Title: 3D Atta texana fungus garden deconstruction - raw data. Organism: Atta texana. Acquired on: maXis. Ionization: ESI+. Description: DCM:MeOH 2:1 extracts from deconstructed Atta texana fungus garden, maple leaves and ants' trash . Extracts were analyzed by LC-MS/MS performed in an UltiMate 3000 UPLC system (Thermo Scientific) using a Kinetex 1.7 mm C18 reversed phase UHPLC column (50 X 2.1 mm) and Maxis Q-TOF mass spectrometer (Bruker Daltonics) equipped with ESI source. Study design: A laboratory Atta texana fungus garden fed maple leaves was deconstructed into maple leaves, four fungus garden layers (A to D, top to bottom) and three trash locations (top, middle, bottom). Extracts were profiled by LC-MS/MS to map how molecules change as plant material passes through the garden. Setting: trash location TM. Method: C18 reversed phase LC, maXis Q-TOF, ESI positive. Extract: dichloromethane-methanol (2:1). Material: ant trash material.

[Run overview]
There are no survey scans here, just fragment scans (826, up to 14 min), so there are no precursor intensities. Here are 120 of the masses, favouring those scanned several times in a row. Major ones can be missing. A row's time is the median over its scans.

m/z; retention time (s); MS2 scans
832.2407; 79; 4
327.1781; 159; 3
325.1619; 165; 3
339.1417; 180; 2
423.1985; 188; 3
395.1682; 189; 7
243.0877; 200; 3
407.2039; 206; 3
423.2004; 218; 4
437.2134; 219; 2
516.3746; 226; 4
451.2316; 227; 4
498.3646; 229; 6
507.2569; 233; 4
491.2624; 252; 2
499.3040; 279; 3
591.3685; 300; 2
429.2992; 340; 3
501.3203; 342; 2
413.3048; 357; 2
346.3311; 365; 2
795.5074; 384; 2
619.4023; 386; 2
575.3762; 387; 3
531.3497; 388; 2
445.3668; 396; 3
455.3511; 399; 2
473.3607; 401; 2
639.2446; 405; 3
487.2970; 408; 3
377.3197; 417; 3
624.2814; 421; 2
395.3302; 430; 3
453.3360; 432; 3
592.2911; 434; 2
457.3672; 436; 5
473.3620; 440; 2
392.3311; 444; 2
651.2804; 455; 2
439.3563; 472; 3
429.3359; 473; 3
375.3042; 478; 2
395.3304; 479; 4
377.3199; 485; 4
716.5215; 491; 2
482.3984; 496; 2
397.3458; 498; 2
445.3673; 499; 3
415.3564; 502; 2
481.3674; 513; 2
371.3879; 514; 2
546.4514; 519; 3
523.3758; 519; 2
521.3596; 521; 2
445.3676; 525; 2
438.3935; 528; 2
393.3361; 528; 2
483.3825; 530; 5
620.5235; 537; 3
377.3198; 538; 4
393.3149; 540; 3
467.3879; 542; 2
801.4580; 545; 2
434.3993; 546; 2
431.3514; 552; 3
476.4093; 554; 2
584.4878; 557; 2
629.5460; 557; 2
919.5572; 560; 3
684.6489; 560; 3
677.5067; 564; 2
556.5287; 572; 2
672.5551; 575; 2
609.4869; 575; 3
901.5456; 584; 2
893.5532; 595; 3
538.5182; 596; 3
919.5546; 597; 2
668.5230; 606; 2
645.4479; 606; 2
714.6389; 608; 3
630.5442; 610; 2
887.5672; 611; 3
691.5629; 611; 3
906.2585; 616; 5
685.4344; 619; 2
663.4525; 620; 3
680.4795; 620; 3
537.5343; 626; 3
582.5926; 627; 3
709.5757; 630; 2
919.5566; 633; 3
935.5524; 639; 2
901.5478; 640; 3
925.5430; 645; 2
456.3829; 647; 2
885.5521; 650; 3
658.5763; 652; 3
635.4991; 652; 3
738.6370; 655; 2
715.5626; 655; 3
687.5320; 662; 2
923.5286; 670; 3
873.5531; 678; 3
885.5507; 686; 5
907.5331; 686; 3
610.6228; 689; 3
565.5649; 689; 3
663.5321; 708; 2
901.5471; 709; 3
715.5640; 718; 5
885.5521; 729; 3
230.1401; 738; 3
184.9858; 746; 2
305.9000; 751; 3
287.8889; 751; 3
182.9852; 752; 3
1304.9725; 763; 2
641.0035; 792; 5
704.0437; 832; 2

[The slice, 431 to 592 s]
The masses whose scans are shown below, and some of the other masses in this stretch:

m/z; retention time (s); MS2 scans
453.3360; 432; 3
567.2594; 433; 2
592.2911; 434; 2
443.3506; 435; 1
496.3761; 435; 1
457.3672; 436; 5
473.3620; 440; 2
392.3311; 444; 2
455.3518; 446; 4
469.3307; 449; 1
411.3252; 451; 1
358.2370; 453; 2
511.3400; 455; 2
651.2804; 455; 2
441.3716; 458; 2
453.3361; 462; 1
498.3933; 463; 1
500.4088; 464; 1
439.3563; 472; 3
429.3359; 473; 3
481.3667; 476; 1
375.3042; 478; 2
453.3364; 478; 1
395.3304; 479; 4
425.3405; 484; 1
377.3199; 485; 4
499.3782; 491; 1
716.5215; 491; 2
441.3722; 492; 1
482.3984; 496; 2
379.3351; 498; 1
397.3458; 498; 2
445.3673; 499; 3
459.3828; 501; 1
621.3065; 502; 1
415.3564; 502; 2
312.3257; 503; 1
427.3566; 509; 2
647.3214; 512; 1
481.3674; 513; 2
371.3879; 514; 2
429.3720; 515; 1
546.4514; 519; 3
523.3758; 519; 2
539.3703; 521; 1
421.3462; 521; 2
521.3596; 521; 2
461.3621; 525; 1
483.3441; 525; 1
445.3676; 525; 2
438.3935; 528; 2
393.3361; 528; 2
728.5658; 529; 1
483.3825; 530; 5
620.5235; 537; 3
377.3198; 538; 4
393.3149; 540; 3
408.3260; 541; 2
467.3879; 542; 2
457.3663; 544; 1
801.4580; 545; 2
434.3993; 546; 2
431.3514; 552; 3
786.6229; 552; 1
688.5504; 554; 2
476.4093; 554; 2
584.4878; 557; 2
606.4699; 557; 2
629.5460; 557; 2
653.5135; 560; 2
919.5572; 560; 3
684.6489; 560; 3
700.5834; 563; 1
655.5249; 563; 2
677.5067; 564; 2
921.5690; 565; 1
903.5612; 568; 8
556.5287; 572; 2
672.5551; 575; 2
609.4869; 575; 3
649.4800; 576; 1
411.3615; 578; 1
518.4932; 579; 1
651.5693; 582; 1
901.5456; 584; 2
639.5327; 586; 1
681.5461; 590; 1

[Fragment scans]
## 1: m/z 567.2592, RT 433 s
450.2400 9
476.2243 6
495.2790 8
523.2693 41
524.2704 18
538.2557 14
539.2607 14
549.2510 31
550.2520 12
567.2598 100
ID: Peaks explained: 549.2510 C33H33N4O4+, 523.2693 C32H35N4O3+. C33H35N4O5+; most likely C33H34N4O5 as [M+H]+. No structure assigned. Confidence 0.96. Class: Tetrapyrroles and derivatives.

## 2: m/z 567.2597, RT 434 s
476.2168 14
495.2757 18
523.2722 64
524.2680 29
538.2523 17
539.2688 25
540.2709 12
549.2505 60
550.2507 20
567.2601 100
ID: Fragment formulas: 549.2505 C33H33N4O4+, 523.2722 C32H35N4O3+. C33H35N4O5+; most likely C33H34N4O5 as [M+H]+. No structure assigned. Confidence 0.93. Class: Tetrapyrroles and derivatives.

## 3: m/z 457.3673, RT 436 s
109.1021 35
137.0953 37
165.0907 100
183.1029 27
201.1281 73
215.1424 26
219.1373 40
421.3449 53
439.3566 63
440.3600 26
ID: Ion formula C30H49O3+; adduct and structure open. Confidence 1.00.

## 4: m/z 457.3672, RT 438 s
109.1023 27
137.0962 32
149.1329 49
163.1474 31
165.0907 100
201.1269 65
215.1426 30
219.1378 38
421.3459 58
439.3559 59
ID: Assigned ions: 439.3559 C30H47O2+, 421.3459 C30H45O+, 201.1269 C14H17O+, 165.0907 C10H13O2+. Ion formula C30H49O3+; adduct and structure open. Confidence 1.00.

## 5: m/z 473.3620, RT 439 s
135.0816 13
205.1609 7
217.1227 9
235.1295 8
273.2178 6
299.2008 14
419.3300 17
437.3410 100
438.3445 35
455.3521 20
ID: C30H49O4+; most likely C30H48O4 as [M+H]+. No structure assigned. Confidence 0.97.

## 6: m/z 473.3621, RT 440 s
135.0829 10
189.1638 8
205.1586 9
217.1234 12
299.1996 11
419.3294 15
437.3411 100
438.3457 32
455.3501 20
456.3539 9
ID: Peaks explained: 455.3501 C30H47O3+, 437.3411 C30H45O2+. C30H49O4+; most likely C30H48O4 as [M+H]+. No structure assigned. Confidence 0.98.

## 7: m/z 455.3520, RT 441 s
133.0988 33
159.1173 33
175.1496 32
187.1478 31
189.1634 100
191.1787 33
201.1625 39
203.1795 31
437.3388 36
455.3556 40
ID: Peaks explained: 437.3388 C30H45O2+, 191.1787 C14H23+, 189.1634 C14H21+, 159.1173 C12H15+. Ion formula C30H47O3+; adduct and structure open. Confidence 1.00. Class: Prenol lipids.

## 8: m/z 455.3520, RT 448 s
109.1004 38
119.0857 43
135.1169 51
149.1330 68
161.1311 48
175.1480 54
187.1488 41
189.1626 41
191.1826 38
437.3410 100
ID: Peaks explained: 437.3410 C30H45O2+, 187.1488 C14H19+, 175.1480 C13H19+, 149.1330 C11H17+, 135.1169 C10H15+, 119.0857 C9H11+. Ion formula C30H47O3+; adduct and structure open. Confidence 0.99.

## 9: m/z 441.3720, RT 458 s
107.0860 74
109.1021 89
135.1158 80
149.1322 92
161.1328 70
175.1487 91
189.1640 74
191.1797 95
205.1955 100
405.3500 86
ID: Assigned ions: 205.1955 C15H25+, 191.1797 C14H23+. Ion formula C30H49O2+; adduct and structure open. Confidence 1.00.

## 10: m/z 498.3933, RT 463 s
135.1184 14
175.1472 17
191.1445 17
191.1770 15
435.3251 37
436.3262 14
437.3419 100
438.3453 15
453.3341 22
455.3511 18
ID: Assigned product ions: 455.3511 C30H47O3+, 453.3341 C30H45O3+, 437.3419 C30H45O2+, 435.3251 C30H43O2+. Ion formula C32H52NO3+; adduct and structure open. Confidence 0.90. Class: Prenol lipids.

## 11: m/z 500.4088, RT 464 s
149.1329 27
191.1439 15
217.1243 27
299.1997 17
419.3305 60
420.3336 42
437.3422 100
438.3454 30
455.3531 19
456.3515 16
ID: Fragment formulas: 437.3422 C30H45O2+, 419.3305 C30H43O+. Ion formula probably C32H54NO3+. Confidence 0.90.

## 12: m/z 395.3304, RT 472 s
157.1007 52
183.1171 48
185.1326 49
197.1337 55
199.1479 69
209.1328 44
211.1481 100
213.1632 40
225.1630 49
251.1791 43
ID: Assigned product ions: 211.1481 C16H19+, 199.1479 C15H19+. Ion formula C28H43O+; adduct and structure open. Confidence 1.00. Class: Steroids and steroid derivatives.
Chance of each structure: Cerevisterol, CC(C)C(C)C=CC(C)C1CCC2C3=CC(O)C4(O)CC(O)CCC4(C)C3CCC21C as [M+H-2H2O]+, p=0.17; ergosta-5,7,22,24(28)-tetraen-3beta-ol, C=C(C=CC(C)C1CCC2C3=CC=C4CC(O)CCC4(C)C3CCC21C)C(C)C as [M+H]+, p=0.14; 2beta,3beta,12alpha-trihydroxyergosta-7,22-diene, CC(C)C(C)C=CC(C)C1CCC2C3=CCC4CC(O)C(O)CC4(C)C3CC(O)C21C as [M+H-2H2O]+, p=0.06; none of these, p=0.63

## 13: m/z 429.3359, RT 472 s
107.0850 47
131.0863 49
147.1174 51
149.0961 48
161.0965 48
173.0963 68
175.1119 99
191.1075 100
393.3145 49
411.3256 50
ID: Assigned ions: 191.1075 C12H15O2+, 175.1119 C12H15O+, 173.0963 C12H13O+. C28H45O3+; most likely C28H44O3 as [M+H]+. No structure assigned. Confidence 0.76. Class: Steroids and steroid derivatives.
Chance of each structure for C28H44O3 [M+H]+: Ergosterol peroxide, CC(C)C(C)C=CC(C)C1CCC2C1(C)CCC1C23C=CC2(CC(O)CCC12C)OO3, p=0.30; CC(C)CC=CC(C)C1CCC2C1(C)CCC1C23C=CC2(CC(C)(O)CCC12C)OO3, p=0.09; CC(C)C(C)C=CC(C)C1CCC2(C)C1CCC1C3(C)CCC(O)CC34C=CC12OO4, p=0.04; none of these, p=0.57

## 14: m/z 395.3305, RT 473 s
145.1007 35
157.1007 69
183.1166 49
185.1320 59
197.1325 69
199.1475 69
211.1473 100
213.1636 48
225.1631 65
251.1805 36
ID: Peaks explained: 211.1473 C16H19+, 199.1475 C15H19+, 197.1325 C15H17+, 157.1007 C12H13+. Ion formula C28H43O+; adduct and structure open. Confidence 1.00. Class: Steroids and steroid derivatives.
Chance of each structure: Cerevisterol, CC(C)C(C)C=CC(C)C1CCC2C3=CC(O)C4(O)CC(O)CCC4(C)C3CCC21C as [M+H-2H2O]+, p=0.17; ergosta-5,7,22,24(28)-tetraen-3beta-ol, C=C(C=CC(C)C1CCC2C3=CC=C4CC(O)CCC4(C)C3CCC21C)C(C)C as [M+H]+, p=0.14; 2beta,3beta,12alpha-trihydroxyergosta-7,22-diene, CC(C)C(C)C=CC(C)C1CCC2C3=CCC4CC(O)C(O)CC4(C)C3CC(O)C21C as [M+H-2H2O]+, p=0.06; none of these, p=0.63

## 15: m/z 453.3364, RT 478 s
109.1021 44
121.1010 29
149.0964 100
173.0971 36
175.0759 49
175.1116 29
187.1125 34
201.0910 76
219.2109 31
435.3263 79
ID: Assigned product ions: 435.3263 C30H43O2+, 201.0910 C13H13O2+, 149.0964 C10H13O+. C30H45O3+; most likely C30H44O3 as [M+H]+. No structure assigned. Confidence 0.94.

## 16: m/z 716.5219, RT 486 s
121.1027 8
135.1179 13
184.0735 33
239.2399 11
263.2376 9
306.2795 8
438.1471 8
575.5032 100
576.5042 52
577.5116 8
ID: Peaks explained: 575.5032 C37H67O4+, 306.2795 C20H36NO+, 263.2376 C18H31O+, 184.0735 C5H15NO4P+. Ion formula C39H75NO8P+; adduct and structure open. Confidence 1.00. Class: Glycerophospholipids.

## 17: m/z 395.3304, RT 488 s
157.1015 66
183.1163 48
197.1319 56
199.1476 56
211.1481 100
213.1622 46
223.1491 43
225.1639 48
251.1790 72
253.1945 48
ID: Assigned product ions: 251.1790 C19H23+, 211.1481 C16H19+. Ion formula C28H43O+; adduct and structure open. Confidence 1.00. Class: Steroids and steroid derivatives.
Chance of each structure: Cerevisterol, CC(C)C(C)C=CC(C)C1CCC2C3=CC(O)C4(O)CC(O)CCC4(C)C3CCC21C as [M+H-2H2O]+, p=0.17; ergosta-5,7,22,24(28)-tetraen-3beta-ol, C=C(C=CC(C)C1CCC2C3=CC=C4CC(O)CCC4(C)C3CCC21C)C(C)C as [M+H]+, p=0.14; 2beta,3beta,12alpha-trihydroxyergosta-7,22-diene, CC(C)C(C)C=CC(C)C1CCC2C3=CCC4CC(O)C(O)CC4(C)C3CC(O)C21C as [M+H-2H2O]+, p=0.06; none of these, p=0.63

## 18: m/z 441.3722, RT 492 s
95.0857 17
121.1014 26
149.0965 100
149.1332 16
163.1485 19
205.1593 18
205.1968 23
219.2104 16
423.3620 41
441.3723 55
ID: Assigned ions: 423.3620 C30H47O+, 149.0965 C10H13O+, 121.1014 C9H13+. C30H49O2+; most likely C30H48O2 as [M+H]+. No structure assigned. Confidence 0.96. Class: Prenol lipids.
Chance of each structure for C30H48O2 [M+H]+: 22-Hydoxy-2-hopen-1-one, CC(C)(O)C1CCC2(C)C1CCC1(C)C2CCC2C3(C)C(=O)C=CC(C)(C)C3CCC21C, p=0.10; 11-oxo-beta-amyrin, CC1(C)CCC2(C)CCC3(C)C(=CC(=O)C4C5(C)CCC(O)C(C)(C)C5CCC43C)C2C1, p=0.06; none of these, p=0.84

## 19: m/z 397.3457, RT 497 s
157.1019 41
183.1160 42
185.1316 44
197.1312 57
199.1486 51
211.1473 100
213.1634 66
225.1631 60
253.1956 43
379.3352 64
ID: Fragments: 379.3352 C28H43+, 225.1631 C17H21+, 213.1634 C16H21+, 211.1473 C16H19+, 199.1486 C15H19+, 185.1316 C14H17+. Ion formula C28H45O+; adduct and structure open. Confidence 1.00. Class: Steroids and steroid derivatives.

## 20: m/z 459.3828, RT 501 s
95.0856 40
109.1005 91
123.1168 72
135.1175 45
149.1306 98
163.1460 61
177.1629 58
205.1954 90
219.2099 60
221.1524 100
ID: Peaks explained: 221.1524 C14H21O2+, 205.1954 C15H25+, 123.1168 C9H15+, 109.1005 C8H13+. C30H51O3+; most likely C30H50O3 as [M+H]+. No structure assigned. Confidence 0.90.

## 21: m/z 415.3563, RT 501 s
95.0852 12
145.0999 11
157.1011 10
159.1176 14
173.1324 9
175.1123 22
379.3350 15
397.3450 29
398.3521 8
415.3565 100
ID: Fragments: 397.3450 C28H45O+, 175.1123 C12H15O+. Ion formula C28H47O2+; adduct and structure open. Confidence 1.00. Class: Steroids and steroid derivatives.

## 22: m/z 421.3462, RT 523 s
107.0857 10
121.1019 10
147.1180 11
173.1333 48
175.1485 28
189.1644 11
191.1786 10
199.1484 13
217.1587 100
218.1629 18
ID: Fragment formulas: 217.1587 C15H21O+, 173.1333 C13H17+. Ion formula C30H45O+; adduct and structure open. Confidence 0.98.

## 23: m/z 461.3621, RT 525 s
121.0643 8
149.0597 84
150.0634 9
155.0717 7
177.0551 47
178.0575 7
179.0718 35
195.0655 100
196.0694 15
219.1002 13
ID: [M+H]+ of C29H48O4; a weak lead is Cc1c(C)c2c(c(C(=O)O)c1O)CCC(C)(CCCC(C)CCCC(C)CCCC(C)C)O2 or something close to it. Confidence 0.52. Class: Prenol lipids.
Chance of each structure for C29H48O4 [M+H]+: Cc1c(C)c2c(c(C(=O)O)c1O)CCC(C)(CCCC(C)CCCC(C)CCCC(C)C)O2, p=0.23; Cc1c(O)c(C)c(C(=O)O)c2c1CCC(C)(CCCC(C)CCCC(C)CCCC(C)C)O2, p=0.07; CCCCCCCCCCCCCCCCC1(C)CCc2c(c(C)c(C)c(O)c2C(=O)O)O1, p=0.06; Cc1c(O)c(C(=O)O)c(C)c2c1CCC(C)(CCCC(C)CCCC(C)CCCC(C)C)O2 (in silico), p=0.04; none of these, p=0.60

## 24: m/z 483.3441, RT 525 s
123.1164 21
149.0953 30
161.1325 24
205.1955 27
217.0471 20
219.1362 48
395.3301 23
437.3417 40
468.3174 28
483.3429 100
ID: Appears at about the same time as scan 23, and the two masses fit one molecule, C29H48O4, as [M+H]+ there and [M+Na]+ here. [M+Na]+ of C29H48O4; a weak lead is Cc1c(C)c2c(c(C(=O)O)c1O)CCC(C)(CCCC(C)CCCC(C)CCCC(C)C)O2 or something close to it. Confidence 0.51. Class: Prenol lipids. This ion alone may not settle the call.

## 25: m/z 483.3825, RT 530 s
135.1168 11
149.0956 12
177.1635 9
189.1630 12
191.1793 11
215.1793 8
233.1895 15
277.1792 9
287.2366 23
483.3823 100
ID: Assigned product ions: 287.2366 C20H31O+, 233.1895 C16H25O+, 149.0956 C10H13O+. Ion formula C32H51O3+; adduct and structure open. Confidence 1.00. Class: Prenol lipids.

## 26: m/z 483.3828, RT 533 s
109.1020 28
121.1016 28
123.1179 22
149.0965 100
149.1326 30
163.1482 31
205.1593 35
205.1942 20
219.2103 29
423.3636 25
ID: Assigned ions: 205.1593 C14H21O+, 163.1482 C12H19+, 149.1326 C11H17+, 149.0965 C10H13O+. C32H51O3+; most likely C32H50O3 as [M+H]+. No structure assigned. Confidence 0.99.

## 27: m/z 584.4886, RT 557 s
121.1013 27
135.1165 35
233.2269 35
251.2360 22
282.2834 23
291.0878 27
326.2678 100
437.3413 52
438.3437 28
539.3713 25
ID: Peaks explained: 326.2678 C19H36NO3+, 233.2269 C17H29+, 135.1165 C10H15+, 121.1013 C9H13+. C34H66NO6+; most likely C34H65NO6 as [M+H]+. No structure assigned. Confidence 0.93. Class: Carboxylic acids and derivatives.
Chance of each structure for C34H65NO6 [M+H]+: CC(C)CCCCCCCCCCCC(CC(=O)NCC(=O)O)OC(=O)CC(O)CCCCCCCCCC(C)C (in silico), p=0.16; none of these, p=0.84

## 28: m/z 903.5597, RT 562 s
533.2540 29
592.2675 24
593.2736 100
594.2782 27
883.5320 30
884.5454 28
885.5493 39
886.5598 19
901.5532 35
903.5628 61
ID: Assigned ions: 885.5493 C55H73N4O6+, 593.2736 C35H37N4O5+, 592.2675 C37H38NO6+. C55H75N4O7+; most likely C55H74N4O7 as [M+H]+. No structure assigned. Confidence 0.92. Class: Tetrapyrroles and derivatives.

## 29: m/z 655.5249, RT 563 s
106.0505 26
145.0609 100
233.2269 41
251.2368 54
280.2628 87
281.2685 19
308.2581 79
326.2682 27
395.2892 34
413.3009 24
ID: Fragments: 308.2581 C19H34NO2+, 280.2628 C18H34NO+, 145.0609 C5H9N2O3+. C37H71N2O7+; most likely C37H70N2O7 as [M+H]+. No structure assigned. Confidence 1.00. Class: Carboxylic acids and derivatives.
Chance of each structure for C37H70N2O7 [M+H]+: CC(C)CCCCCCCCCCCC(=O)OC(CCCCCCCCCCCC(C)C)CC(=O)NCC(=O)NC(CO)C(=O)O, p=0.49; NAGlySer 15:0/17:0, CCCCCCCCCCCCCCC(=O)OC(CCCCCCCC)CCCCCCCC(=O)NCC(=O)NC(CO)C(=O)O, p=0.05; none of these, p=0.46

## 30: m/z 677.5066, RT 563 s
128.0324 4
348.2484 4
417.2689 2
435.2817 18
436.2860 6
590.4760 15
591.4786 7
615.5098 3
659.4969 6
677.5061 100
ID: Appears at about the same time as scan 29, and the two masses fit one molecule, C37H70N2O7, as [M+H]+ there and [M+Na]+ here. That would make the ion C37H70N2NaO7+.
Chance of each structure for C37H70N2O7 [M+Na]+: CC(C)CCCCCCCCCCCC(=O)OC(CCCCCCCCCCCC(C)C)CC(=O)NCC(=O)NC(CO)C(=O)O, p=0.48; NAGlySer 15:0/17:0, CCCCCCCCCCCCCCC(=O)OC(CCCCCCCC)CCCCCCCC(=O)NCC(=O)NC(CO)C(=O)O, p=0.07; CCCC(C)CCCCCCCCCC(CC(=O)NCC(=O)NC(CO)C(=O)O)OC(=O)CCCCCCCCCCCC(C)C, p=0.05; none of these, p=0.40

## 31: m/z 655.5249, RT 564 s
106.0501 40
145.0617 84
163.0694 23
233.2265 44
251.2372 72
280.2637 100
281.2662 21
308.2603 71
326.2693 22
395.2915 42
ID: Peaks explained: 280.2637 C18H34NO+, 251.2372 C17H31O+, 233.2265 C17H29+. C37H71N2O7+; most likely C37H70N2O7 as [M+H]+. No structure assigned. Confidence 0.98. Class: Carboxylic acids and derivatives.
Chance of each structure for C37H70N2O7 [M+H]+: CC(C)CCCCCCCCCCCC(=O)OC(CCCCCCCCCCCC(C)C)CC(=O)NCC(=O)NC(CO)C(=O)O, p=0.49; NAGlySer 15:0/17:0, CCCCCCCCCCCCCCC(=O)OC(CCCCCCCC)CCCCCCCC(=O)NCC(=O)NC(CO)C(=O)O, p=0.05; none of these, p=0.46

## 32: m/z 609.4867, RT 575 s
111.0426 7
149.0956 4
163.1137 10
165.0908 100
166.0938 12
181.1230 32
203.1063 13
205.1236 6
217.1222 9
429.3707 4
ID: Ion formula probably C40H65O4+. A better scan would help confirm this. Confidence 0.81.

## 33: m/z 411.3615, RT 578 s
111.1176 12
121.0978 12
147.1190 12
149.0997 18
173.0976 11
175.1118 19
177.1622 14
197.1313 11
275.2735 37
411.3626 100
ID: Assigned ions: 275.2735 C20H35+, 175.1118 C12H15O+. Ion formula C29H47O+; adduct and structure open.

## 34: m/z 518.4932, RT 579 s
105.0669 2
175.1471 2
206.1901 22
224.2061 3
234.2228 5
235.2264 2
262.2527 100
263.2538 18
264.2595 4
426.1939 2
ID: A weak lead: Cer 34:2;O2, C34H65NO3, [M+H-H2O]+. A better scan would help confirm this. Confidence 0.67.

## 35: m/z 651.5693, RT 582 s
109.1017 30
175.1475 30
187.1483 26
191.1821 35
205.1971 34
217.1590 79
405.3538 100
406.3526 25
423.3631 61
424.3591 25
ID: Assigned product ions: 423.3631 C30H47O+, 217.1590 C15H21O+, 187.1483 C14H19+, 175.1475 C13H19+, 109.1017 C8H13+. Ion formula probably C44H75O3+.

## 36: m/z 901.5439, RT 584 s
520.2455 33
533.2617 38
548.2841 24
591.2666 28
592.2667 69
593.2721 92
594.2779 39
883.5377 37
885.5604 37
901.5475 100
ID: Ion formula probably C55H73N4O7+. A better scan would help confirm this. Confidence 0.82.

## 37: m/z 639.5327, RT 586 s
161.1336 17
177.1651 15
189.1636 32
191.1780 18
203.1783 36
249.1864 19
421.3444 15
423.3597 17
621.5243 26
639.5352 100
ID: Ion formula probably C42H71O4+.

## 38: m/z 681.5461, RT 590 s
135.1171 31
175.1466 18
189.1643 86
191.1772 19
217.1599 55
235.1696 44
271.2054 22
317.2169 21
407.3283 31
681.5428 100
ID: C44H73O5+; most likely C44H72O5 as [M+H]+. No structure assigned. A better scan would help confirm this. Confidence 0.85.
Chance of each structure for C44H72O5 [M+H]+: CCCCCCCCCCCCCC(=O)OC1CCC2(C)C(CCC3(C)C2C(=O)C=C2C4CC(C)(C(=O)O)CCC4(C)CCC23C)C1(C)C, p=0.16; none of these, p=0.84

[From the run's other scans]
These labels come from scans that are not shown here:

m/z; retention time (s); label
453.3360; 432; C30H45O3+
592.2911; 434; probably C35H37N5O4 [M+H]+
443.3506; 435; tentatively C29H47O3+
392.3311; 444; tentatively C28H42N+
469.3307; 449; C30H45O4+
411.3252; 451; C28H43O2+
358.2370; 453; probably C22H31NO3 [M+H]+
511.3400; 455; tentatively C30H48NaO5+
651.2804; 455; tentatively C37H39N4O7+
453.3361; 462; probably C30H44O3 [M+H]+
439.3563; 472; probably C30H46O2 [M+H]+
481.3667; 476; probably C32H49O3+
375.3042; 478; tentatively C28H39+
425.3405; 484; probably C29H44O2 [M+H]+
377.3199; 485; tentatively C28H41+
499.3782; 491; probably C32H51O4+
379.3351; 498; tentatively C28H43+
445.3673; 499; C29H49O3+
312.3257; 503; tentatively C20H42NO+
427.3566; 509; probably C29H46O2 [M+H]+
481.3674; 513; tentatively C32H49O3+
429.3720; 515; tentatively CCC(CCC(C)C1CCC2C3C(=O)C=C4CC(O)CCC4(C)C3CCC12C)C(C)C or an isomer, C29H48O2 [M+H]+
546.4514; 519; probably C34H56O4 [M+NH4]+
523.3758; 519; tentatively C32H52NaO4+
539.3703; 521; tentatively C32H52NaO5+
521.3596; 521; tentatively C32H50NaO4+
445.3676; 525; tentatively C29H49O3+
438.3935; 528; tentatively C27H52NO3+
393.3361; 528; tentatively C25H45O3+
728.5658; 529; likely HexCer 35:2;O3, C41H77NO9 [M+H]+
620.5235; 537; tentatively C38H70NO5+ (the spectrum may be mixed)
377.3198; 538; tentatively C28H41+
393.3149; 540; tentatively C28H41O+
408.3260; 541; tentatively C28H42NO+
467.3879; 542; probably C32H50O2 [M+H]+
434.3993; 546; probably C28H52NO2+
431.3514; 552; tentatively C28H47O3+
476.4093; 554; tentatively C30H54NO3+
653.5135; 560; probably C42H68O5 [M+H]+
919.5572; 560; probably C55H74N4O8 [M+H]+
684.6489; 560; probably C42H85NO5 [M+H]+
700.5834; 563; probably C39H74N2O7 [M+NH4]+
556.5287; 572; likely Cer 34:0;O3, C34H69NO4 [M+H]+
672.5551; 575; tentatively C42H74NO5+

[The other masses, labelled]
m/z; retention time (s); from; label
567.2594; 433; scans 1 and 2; probably C33H34N4O5 [M+H]+
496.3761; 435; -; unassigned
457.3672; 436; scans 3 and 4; C30H49O3+
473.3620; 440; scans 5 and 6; probably C30H48O4 [M+H]+
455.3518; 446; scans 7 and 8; C30H47O3+
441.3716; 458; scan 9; C30H49O2+
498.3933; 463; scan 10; C32H52NO3+
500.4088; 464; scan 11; tentatively C32H54NO3+
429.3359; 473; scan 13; probably C28H44O3 [M+H]+
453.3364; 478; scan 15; probably C30H44O3 [M+H]+
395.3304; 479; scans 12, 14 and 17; C28H43O+
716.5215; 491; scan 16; C39H75NO8P+
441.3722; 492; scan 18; probably C30H48O2 [M+H]+
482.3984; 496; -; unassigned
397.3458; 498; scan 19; C28H45O+
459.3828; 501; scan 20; probably C30H50O3 [M+H]+
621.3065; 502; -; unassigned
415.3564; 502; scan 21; C28H47O2+
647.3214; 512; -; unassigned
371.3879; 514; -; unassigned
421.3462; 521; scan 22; C30H45O+
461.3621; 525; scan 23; tentatively Cc1c(C)c2c(c(C(=O)O)c1O)CCC(C)(CCCC(C)CCCC(C)CCCC(C)C)O2 or an isomer, C29H48O4 [M+H]+
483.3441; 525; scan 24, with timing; probably [M+Na]+ of the molecule that gives 461.3621 (C29H48O4)
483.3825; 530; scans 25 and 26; probably C32H50O3 [M+H]+
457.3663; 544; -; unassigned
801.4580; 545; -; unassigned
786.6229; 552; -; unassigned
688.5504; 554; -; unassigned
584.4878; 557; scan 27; probably C34H65NO6 [M+H]+
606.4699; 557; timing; probably [M+Na]+ of the molecule that gives 584.4878 (C34H65NO6)
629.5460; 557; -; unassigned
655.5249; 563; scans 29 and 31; probably C37H70N2O7 [M+H]+
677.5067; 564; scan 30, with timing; probably [M+Na]+ of the molecule that gives 655.5249 (C37H70N2O7)
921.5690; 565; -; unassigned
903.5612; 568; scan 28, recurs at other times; probably C55H74N4O7 [M+H]+ (perhaps background, or a peak's tail)
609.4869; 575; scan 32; tentatively C40H65O4+
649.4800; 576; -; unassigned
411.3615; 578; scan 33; probably C29H47O+
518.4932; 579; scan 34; tentatively Cer 34:2;O2, C34H65NO3 [M+H-H2O]+
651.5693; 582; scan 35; tentatively C44H75O3+
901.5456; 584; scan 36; tentatively C55H73N4O7+
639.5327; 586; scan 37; tentatively C42H71O4+
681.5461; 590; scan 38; probably C44H72O5 [M+H]+

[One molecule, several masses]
- At 525 s, 2 masses probably come from one molecule, tentatively Cc1c(C)c2c(c(C(=O)O)c1O)CCC(C)(CCCC(C)CCCC(C)CCCC(C)C)O2 or an isomer (C29H48O4): 461.3621 [M+H]+ and 483.3441 [M+Na]+.
- At 557 s, 2 masses probably come from one molecule, C34H65NO6: 584.4878 [M+H]+ and 606.4699 [M+Na]+.
- At 563 s, 2 masses probably come from one molecule, C37H70N2O7: 655.5249 [M+H]+ and 677.5067 [M+Na]+.